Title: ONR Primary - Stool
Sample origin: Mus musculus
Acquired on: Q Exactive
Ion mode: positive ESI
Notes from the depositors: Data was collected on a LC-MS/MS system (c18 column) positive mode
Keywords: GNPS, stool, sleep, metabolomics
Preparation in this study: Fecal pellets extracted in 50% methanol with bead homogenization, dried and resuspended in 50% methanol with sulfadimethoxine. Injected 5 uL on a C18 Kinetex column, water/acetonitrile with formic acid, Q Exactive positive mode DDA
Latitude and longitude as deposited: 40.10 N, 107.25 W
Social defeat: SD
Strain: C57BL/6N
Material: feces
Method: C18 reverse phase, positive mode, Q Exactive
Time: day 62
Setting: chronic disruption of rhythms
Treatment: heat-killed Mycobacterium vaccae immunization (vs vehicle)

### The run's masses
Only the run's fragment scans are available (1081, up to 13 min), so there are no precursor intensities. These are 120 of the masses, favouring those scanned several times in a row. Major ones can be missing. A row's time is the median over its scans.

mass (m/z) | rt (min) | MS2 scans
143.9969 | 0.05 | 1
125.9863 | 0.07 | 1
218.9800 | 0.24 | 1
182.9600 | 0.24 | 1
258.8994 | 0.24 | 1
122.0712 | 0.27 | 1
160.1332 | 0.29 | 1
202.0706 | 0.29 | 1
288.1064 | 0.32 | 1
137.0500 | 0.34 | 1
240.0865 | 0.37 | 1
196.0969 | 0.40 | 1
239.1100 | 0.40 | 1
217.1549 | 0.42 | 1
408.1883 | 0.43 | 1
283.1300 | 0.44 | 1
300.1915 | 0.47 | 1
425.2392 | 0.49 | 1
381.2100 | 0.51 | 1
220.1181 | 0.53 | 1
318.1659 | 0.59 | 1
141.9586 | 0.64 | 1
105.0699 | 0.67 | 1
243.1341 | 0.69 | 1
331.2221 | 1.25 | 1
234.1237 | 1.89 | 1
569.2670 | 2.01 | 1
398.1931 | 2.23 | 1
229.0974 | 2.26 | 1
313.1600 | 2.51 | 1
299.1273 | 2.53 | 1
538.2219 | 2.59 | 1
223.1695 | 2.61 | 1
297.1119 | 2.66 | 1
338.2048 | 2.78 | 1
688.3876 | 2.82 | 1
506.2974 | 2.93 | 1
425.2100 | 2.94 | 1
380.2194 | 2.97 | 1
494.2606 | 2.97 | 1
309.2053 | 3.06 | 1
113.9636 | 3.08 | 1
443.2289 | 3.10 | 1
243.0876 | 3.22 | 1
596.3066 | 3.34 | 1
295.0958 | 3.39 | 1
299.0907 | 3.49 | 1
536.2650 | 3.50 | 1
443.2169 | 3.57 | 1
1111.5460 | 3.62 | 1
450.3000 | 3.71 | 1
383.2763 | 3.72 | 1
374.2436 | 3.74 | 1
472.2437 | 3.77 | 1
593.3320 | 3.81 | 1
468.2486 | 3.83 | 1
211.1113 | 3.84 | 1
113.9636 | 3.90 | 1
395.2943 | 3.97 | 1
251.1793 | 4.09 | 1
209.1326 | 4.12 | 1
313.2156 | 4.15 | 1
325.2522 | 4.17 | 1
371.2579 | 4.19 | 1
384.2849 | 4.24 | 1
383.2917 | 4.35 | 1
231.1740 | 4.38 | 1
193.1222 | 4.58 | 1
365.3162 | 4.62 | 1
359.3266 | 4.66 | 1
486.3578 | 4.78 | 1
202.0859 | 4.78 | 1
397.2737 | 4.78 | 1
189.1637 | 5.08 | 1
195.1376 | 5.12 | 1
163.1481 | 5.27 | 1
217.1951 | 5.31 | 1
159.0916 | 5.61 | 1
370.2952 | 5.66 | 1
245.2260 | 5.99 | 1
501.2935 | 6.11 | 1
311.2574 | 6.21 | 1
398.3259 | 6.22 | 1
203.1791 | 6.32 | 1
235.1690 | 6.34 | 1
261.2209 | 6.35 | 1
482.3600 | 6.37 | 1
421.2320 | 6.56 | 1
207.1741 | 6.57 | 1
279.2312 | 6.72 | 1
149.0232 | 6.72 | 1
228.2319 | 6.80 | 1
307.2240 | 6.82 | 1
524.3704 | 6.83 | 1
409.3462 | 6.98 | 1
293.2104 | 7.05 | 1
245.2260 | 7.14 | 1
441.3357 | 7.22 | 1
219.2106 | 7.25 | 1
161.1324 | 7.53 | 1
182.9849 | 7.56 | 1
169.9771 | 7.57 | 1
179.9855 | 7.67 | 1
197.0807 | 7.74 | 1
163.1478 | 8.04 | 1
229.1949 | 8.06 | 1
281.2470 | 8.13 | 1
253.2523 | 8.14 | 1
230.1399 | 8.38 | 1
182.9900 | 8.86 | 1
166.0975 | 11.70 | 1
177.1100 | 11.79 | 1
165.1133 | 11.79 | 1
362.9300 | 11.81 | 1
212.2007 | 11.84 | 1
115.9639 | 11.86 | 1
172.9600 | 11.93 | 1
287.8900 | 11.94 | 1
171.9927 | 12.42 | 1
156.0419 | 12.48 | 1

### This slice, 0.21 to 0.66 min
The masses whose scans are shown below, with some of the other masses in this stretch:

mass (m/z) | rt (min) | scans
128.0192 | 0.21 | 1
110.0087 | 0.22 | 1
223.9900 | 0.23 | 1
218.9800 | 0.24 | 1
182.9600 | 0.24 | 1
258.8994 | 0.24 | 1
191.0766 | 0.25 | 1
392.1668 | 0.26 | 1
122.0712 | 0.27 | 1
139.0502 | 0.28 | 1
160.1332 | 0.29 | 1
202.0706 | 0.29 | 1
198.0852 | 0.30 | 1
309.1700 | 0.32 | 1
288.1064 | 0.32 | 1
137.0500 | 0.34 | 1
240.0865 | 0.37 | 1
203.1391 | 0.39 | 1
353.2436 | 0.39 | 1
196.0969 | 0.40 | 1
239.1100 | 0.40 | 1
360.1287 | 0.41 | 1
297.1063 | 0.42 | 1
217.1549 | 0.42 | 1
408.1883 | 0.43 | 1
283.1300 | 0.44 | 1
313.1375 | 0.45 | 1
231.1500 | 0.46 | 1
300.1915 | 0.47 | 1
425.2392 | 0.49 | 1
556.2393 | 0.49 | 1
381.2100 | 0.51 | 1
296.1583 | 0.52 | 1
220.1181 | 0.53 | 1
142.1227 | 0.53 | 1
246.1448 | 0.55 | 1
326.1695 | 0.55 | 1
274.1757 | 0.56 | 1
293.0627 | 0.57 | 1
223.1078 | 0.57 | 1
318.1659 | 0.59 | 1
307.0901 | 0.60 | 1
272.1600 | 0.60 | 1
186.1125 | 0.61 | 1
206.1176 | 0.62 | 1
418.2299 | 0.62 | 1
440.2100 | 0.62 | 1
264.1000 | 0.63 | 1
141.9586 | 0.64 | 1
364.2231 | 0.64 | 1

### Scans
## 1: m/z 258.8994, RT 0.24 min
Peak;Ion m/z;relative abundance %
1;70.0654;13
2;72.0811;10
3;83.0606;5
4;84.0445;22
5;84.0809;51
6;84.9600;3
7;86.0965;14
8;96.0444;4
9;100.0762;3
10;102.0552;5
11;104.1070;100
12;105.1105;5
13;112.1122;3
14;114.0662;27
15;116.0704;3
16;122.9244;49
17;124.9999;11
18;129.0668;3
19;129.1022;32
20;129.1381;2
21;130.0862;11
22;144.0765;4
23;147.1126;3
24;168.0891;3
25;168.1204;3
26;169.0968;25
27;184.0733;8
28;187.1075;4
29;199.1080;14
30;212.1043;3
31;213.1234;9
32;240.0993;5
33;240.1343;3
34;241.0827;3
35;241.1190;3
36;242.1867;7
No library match. No formula scored well.

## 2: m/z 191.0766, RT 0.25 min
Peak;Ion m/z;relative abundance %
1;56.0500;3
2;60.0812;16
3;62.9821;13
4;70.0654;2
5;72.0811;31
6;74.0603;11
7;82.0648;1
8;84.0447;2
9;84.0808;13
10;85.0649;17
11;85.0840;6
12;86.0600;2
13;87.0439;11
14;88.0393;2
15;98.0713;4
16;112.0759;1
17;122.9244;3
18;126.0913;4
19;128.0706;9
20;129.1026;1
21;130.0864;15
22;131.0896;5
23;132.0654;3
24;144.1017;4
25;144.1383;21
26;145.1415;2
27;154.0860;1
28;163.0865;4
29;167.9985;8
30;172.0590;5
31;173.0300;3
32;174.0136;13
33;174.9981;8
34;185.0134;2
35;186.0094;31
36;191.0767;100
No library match. No formula scored well.

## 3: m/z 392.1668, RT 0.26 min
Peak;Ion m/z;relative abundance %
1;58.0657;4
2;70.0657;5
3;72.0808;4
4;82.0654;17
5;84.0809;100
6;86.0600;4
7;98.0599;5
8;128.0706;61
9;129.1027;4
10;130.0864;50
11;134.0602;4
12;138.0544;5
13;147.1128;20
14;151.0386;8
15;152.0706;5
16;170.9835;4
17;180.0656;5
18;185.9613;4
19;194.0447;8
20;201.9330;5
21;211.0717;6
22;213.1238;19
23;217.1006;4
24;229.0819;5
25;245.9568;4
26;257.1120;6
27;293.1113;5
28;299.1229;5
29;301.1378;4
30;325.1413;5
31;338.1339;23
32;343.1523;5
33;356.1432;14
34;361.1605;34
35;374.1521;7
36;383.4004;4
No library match. Tentative formulas, best first: C16H30N3O4S2+ 0.14; C15H26N3O9+ 0.11. Low-mass fragments fit 152.0706 C8H10NO2+, 147.1128 C6H15N2O2+, 130.0864 C6H12NO2+, 128.0706 C6H10NO2+, 84.0809 C5H10N+, 82.0654 C5H8N+.

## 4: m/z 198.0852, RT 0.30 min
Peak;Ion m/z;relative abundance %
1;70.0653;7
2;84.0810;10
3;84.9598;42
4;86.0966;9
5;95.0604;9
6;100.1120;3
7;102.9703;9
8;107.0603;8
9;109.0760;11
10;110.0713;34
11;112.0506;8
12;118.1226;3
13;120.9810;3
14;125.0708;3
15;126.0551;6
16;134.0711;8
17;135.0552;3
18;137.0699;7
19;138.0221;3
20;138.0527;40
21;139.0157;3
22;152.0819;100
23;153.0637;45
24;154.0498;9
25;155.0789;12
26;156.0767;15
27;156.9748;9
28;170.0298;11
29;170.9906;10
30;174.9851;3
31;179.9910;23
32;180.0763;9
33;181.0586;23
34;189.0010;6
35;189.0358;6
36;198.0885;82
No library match. No formula scored well. Precursor loses NH3 to 181.0586, HNCO to 155.0789, CH3NO to 153.0637. Low-mass fragments fit 156.0767 C6H10N3O2+, 134.0711 C7H8N3+, 70.0653 C4H8N+.

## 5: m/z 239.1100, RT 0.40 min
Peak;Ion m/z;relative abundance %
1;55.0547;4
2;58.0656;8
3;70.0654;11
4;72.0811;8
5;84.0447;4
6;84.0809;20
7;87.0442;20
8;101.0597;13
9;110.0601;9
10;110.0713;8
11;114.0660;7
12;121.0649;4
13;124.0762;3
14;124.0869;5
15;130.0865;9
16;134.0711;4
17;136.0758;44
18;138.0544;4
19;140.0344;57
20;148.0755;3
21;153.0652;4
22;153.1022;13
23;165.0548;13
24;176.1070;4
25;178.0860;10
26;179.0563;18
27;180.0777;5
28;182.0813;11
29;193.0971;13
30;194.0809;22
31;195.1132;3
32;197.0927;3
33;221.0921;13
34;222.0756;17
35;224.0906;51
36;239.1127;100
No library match. No formula scored well. Low-mass fragments fit 130.0865 C6H12NO2+, 124.0869 C6H10N3+, 121.0649 C8H9O+, 114.0660 C4H8N3O+, 110.0713 C5H8N3+, 110.0601 C6H8NO+, 101.0597 C5H9O2+, 87.0442 C4H7O2+, 84.0809 C5H10N+, 84.0447 C4H6NO+, 72.0811 C4H10N+, 70.0654 C4H8N+, 58.0656 C3H8N+, 55.0547 C4H7+.

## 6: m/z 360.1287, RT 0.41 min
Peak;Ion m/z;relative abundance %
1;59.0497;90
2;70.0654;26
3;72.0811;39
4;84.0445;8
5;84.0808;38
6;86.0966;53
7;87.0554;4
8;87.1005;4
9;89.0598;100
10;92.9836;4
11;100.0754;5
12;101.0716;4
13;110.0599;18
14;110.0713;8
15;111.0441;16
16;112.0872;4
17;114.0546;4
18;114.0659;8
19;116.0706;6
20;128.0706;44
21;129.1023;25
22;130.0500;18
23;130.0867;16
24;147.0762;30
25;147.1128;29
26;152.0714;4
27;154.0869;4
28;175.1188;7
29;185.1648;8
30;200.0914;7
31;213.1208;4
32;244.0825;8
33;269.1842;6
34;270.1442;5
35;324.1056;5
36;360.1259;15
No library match. No formula scored well. Low-mass fragments fit 147.1128 C6H15N2O2+, 147.0762 C5H11N2O3+, 130.0867 C6H12NO2+, 130.0500 C5H8NO3+, 129.1023 C6H13N2O+, 128.0706 C6H10NO2+, 116.0706 C5H10NO2+, 114.0659 C4H8N3O+, 111.0441 C6H7O2+, 110.0713 C5H8N3+, 110.0599 C6H8NO+, 89.0598 C4H9O2+, 86.0966 C5H12N+, 84.0808 C5H10N+, 84.0445 C4H6NO+, 72.0811 C4H10N+, 70.0654 C4H8N+, 59.0497 C3H7O+.

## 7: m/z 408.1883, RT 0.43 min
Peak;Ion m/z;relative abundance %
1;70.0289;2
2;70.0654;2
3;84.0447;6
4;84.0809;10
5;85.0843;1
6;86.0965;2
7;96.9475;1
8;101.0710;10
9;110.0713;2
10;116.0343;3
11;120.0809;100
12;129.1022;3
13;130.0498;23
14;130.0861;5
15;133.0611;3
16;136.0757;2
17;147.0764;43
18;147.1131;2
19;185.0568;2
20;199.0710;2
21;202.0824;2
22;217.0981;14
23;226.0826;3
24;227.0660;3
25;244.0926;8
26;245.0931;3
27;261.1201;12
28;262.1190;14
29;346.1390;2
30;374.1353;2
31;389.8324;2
Likely Phe-Asn-Gln, NC(=O)CCC(NC(=O)C(CC(N)=O)NC(=O)C(N)Cc1ccccc1)C(=O)O or a close isomer (C18H25N5O6, [M+H]+). Likely class: Polypeptides.
Peak assignments:
84.0447: C4H6NO+
84.0809: C5H10N+
101.0710: C4H9N2O+
120.0809: C8H10N+
130.0498: C5H8NO3+
130.0861: C6H12NO2+
147.0764: C5H11N2O3+
217.0981: C12H13N2O2+
244.0926: C9H14N3O5+
261.1201: C9H17N4O5+
262.1190: C13H16N3O3+

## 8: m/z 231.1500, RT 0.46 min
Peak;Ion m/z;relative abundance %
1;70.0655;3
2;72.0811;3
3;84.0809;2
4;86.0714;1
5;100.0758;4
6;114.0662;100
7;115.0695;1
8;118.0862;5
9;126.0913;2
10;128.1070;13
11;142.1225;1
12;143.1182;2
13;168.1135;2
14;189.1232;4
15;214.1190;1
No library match. No formula scored well.

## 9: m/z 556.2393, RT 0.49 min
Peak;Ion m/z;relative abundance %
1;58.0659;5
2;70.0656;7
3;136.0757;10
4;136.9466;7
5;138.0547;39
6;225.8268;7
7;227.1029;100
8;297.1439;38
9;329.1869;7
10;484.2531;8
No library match. No formula scored well. Low-mass fragments fit 136.0757 C8H10NO+, 70.0656 C4H8N+.

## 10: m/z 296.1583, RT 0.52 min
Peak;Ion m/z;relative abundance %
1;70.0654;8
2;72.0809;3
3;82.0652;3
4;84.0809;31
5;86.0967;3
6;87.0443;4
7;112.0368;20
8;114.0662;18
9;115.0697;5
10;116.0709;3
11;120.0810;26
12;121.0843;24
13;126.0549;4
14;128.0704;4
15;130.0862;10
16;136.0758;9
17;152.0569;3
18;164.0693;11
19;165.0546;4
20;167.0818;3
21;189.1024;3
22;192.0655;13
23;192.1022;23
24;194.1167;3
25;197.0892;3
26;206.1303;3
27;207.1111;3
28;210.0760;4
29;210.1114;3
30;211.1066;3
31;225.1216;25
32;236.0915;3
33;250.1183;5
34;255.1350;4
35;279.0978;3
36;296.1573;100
Likely formula C12H23N3O4 ([M+Na]+, ion C12H23N3NaO4+). Another ion of the same compound would help confirm this.
Peak assignments:
70.0654: C4H8N+
72.0809: C4H10N+
82.0652: C5H8N+
84.0809: C5H10N+
86.0967: C5H12N+
87.0443: C4H7O2+
112.0368: C3H7NNaO2+
114.0662: C4H8N3O+
120.0810: C8H10N+
126.0549: C6H8NO2+
128.0704: C6H10NO2+
130.0862: C6H12NO2+
136.0758: C8H10NO+
165.0546: C9H9O3+
167.0818: C8H11N2O2+
189.1024: C11H13N2O+
192.1022: C11H14NO2+
194.1167: C11H16NO2+
197.0892: C7H14N2NaO3+ (loss of C5H9NO)
207.1111: C9H16N2NaO2+ (loss of C3H7NO2)
225.1216: C9H18N2NaO3+ (loss of C3H5NO)
255.1350: C12H19N2O4+
296.1573: C12H23N3NaO4+ precursor

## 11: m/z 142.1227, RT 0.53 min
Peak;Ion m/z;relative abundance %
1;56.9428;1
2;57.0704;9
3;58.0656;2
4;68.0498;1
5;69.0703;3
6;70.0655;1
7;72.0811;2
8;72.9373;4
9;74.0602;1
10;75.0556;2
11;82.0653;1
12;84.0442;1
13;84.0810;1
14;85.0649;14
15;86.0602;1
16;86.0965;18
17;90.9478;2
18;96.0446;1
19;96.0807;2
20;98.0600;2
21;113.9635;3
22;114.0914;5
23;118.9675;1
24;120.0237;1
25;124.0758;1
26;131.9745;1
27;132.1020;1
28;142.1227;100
The ion is C8H16NO+.
Peak assignments:
57.0704: C4H9+ (loss of C4H7NO)
58.0656: C3H8N+ (loss of C5H8O)
69.0703: C5H9+ (loss of C3H7NO)
72.0811: C4H10N+ (loss of C4H6O)
74.0602: C3H8NO+ (loss of C5H8)
85.0649: C5H9O+ (loss of C3H7N)
86.0965: C5H12N+ (loss of C3H4O)
96.0807: C6H10N+ (loss of C2H6O)
98.0600: C5H8NO+ (loss of C3H8)
114.0914: C6H12NO+ (loss of C2H4)
142.1227: C8H16NO+ precursor

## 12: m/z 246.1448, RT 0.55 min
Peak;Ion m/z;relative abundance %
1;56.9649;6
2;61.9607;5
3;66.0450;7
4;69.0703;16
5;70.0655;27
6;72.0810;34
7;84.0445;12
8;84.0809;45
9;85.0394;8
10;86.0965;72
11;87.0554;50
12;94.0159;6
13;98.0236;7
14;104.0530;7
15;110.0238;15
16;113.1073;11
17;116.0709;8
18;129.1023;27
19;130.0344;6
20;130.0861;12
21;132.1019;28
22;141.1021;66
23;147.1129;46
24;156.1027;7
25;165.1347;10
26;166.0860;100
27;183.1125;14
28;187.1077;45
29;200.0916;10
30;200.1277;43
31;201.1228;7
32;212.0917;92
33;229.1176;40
Likely formula C10H19N3O4 ([M+H]+, ion C10H20N3O4+). Likely class: Carboxylic acids and derivatives.
Peak assignments:
69.0703: C5H9+
70.0655: C4H8N+
72.0810: C4H10N+
84.0445: C4H6NO+
84.0809: C5H10N+
85.0394: C3H5N2O+
86.0965: C5H12N+
87.0554: C3H7N2O+
98.0236: C4H4NO2+
110.0238: C5H4NO2+
113.1073: C6H13N2+
116.0709: C5H10NO2+
129.1023: C6H13N2O+
130.0861: C6H12NO2+
132.1019: C6H14NO2+
141.1021: C7H13N2O+
147.1129: C6H15N2O2+ (loss of C4H5NO2)
156.1027: C8H14NO2+ (loss of C2H6N2O2)
166.0860: C9H12NO2+
183.1125: C9H15N2O2+ (loss of CH5NO2)
187.1077: C8H15N2O3+ (loss of C2H5NO)
200.0916: C9H14NO4+ (loss of CH6N2)
201.1228: C9H17N2O3+ (loss of CH3NO)
229.1176: C10H17N2O4+ (loss of NH3)

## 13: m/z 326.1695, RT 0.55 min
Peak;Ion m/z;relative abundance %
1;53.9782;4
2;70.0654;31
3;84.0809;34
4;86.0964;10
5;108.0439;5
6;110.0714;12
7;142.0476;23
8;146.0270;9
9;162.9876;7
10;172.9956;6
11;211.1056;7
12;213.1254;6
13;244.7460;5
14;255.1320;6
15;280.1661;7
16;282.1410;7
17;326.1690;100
Best ion formula, uncertain: C13H25N3NaO5+. Another ion of the same compound would help confirm this.
Peak assignments:
70.0654: C4H8N+
84.0809: C5H10N+
86.0964: C5H12N+
108.0439: C6H6NO+
110.0714: C5H8N3+
142.0476: C4H9NNaO3+
211.1056: C8H16N2NaO3+
255.1320: C10H20N2NaO4+ (loss of C3H5NO)
326.1690: C13H25N3NaO5+ precursor

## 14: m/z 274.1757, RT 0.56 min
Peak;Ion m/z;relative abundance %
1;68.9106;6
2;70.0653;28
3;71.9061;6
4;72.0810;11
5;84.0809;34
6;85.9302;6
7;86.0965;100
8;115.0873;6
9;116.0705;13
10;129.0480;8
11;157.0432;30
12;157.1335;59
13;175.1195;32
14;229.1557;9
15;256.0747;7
Comes out with scan 10, and the two masses fit one molecule, C12H23N3O4, as [M+Na]+ there and [M+H]+ here. The ion is then C12H24N3O4+.
Peak assignments:
70.0653: C4H8N+
72.0810: C4H10N+
84.0809: C5H10N+
86.0965: C5H12N+
115.0873: C5H11N2O+
116.0705: C5H10NO2+
157.1335: C8H17N2O+
229.1557: C11H21N2O3+ (loss of CH3NO)
Chance of each structure for C12H23N3O4 [M+H]+:
Ile-Ala-Ala, CCC(C)C(N)C(=O)NC(C)C(=O)NC(C)C(=O)O, p=15%
Leu-Ala-Ala, CC(C)CC(N)C(=O)NC(C)C(=O)NC(C)C(=O)O, p=11%
not listed, p=74%

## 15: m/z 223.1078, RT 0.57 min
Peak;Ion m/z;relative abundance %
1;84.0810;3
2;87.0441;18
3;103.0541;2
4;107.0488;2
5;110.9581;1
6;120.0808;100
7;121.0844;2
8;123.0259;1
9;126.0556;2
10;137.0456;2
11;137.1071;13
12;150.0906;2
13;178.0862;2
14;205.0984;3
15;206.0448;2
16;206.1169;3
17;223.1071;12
Likely formula C11H14N2O3 ([M+H]+, ion C11H15N2O3+). Likely class: Carboxylic acids and derivatives.
Peak assignments:
87.0441: C4H7O2+
120.0808: C8H10N+
137.1071: C8H13N2+ (loss of C3H2O3)
223.1071: C11H15N2O3+ precursor

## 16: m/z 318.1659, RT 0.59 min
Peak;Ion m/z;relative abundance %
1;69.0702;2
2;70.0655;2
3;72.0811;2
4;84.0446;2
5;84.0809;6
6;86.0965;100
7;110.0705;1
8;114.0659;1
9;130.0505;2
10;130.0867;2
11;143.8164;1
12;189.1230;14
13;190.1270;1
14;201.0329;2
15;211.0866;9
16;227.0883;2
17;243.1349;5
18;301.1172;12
Likely formula C13H23N3O6 ([M+H]+, ion C13H24N3O6+).
Peak assignments:
84.0809: C5H10N+
86.0965: C5H12N+
189.1230: C8H17N2O3+
243.1349: C11H19N2O4+ (loss of C2H5NO2)
Chance of each structure for C13H23N3O6 [M+H]+:
gamma-Glu-Leu-Gly, CC(C)CC(NC(=O)CCC(N)C(=O)O)C(=O)NCC(=O)O, p=17%
not listed, p=83%

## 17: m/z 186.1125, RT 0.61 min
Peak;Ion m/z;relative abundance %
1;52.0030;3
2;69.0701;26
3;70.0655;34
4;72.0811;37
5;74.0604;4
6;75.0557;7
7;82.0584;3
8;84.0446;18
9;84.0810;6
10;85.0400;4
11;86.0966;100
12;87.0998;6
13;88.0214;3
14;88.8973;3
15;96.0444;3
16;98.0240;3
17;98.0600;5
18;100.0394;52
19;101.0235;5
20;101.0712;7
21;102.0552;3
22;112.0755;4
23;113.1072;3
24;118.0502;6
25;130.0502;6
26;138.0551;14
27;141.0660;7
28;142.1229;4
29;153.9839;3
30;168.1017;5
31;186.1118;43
The ion is C9H16NO3+.
Peak assignments:
69.0701: C5H9+
70.0655: C4H8N+
72.0811: C4H10N+
84.0446: C4H6NO+
84.0810: C5H10N+
86.0966: C5H12N+
98.0600: C5H8NO+ (loss of C4H8O2)
100.0394: C4H6NO2+ (loss of C5H10O)
101.0235: C4H5O3+ (loss of C5H11N)
118.0502: C4H8NO3+ (loss of C5H8)
130.0502: C5H8NO3+ (loss of C4H8)
138.0551: C7H8NO2+
168.1017: C9H14NO2+ (loss of H2O)
186.1118: C9H16NO3+ precursor

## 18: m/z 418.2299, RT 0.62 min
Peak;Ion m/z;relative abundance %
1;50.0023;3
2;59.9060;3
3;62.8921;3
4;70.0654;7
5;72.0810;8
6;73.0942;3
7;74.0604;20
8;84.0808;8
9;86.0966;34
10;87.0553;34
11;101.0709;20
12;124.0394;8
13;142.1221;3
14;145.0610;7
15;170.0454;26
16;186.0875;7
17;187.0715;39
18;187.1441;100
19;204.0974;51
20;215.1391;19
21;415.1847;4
Likely formula C17H31N5O7 ([M+H]+, ion C17H32N5O7+). Likely class: Polypeptides.
Peak assignments:
70.0654: C4H8N+
72.0810: C4H10N+
74.0604: C3H8NO+
84.0808: C5H10N+
86.0966: C5H12N+
87.0553: C3H7N2O+
101.0709: C4H9N2O+
124.0394: C6H6NO2+
145.0610: C5H9N2O3+
186.0875: C7H12N3O3+
187.0715: C7H11N2O4+
187.1441: C9H19N2O2+
204.0974: C7H14N3O4+
215.1391: C10H19N2O3+
Chance of each structure for C17H31N5O7 [M+H]+:
CC(C)CC(NC(=O)C(N)C(C)O)C(=O)NC(CC(N)=O)C(=O)NC(C)C(=O)O (in silico), p=10%
CCC(C)C(NC(=O)C(N)C(C)O)C(=O)NC(CC(N)=O)C(=O)NC(C)C(=O)O (in silico), p=4%
not listed, p=86%

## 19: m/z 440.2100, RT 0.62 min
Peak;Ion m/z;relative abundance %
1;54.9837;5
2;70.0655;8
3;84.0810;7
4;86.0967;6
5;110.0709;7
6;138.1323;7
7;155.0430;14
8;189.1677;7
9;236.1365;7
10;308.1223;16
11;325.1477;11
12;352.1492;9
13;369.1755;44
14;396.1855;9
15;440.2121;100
Likely formula C17H31N5O7 ([M+Na]+, ion C17H31N5NaO7+). Likely class: Polypeptides. Another ion of the same compound would help confirm this.
Peak assignments:
70.0655: C4H8N+
84.0810: C5H10N+
86.0967: C5H12N+
110.0709: C5H8N3+
155.0430: C4H8N2NaO3+
308.1223: C12H19N3NaO5+
325.1477: C12H22N4NaO5+
396.1855: C15H27N5NaO6+ (loss of C2H4O)
440.2121: C17H31N5NaO7+ precursor

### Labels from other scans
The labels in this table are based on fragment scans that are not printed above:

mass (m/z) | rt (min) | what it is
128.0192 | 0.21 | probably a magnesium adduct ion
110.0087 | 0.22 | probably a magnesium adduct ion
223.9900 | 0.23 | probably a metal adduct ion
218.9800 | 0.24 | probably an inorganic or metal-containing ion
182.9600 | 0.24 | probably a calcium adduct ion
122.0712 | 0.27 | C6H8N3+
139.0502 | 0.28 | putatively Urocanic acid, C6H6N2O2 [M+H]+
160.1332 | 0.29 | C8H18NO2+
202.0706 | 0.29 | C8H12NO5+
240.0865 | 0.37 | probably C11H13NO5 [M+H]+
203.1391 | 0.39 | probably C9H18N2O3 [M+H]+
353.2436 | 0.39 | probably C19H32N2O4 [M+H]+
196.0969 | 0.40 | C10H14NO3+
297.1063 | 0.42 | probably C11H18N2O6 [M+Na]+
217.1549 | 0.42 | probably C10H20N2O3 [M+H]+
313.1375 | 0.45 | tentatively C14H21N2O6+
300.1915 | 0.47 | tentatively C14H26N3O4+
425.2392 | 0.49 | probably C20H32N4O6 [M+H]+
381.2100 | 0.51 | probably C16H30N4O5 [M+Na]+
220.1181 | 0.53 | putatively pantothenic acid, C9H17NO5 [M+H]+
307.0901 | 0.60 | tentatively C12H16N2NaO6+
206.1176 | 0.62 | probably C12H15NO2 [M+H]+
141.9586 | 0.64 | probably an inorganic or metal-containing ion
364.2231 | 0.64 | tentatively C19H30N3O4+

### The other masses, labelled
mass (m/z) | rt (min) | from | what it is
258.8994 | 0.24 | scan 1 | not assigned
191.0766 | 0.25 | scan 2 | not assigned
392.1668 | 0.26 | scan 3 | not assigned
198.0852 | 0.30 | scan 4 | not assigned
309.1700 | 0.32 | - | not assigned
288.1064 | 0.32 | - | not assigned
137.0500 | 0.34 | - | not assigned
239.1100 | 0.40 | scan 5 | not assigned
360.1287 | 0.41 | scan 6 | not assigned
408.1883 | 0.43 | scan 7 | likely Phe-Asn-Gln or an isomer, C18H25N5O6 [M+H]+
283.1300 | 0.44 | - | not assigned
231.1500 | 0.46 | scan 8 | not assigned
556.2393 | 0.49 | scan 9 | not assigned
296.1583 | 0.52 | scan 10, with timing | probably [M+Na]+ of the molecule that gives 274.1757 (C12H23N3O4)
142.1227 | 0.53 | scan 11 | C8H16NO+
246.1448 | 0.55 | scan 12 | probably C10H19N3O4 [M+H]+
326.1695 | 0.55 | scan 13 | tentatively C13H25N3NaO5+
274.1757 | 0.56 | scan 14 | probably C12H23N3O4 [M+H]+
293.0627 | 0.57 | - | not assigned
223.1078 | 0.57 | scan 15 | probably C11H14N2O3 [M+H]+
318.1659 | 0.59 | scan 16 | probably C13H23N3O6 [M+H]+
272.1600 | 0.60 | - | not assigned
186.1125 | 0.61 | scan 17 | C9H16NO3+
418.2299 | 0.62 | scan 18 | probably C17H31N5O7 [M+H]+
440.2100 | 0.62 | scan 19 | probably C17H31N5O7 [M+Na]+
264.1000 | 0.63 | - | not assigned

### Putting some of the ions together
- At 0.56 min, 2 masses probably come from one molecule, C12H23N3O4: 274.1757 [M+H]+ and 296.1583 [M+Na]+.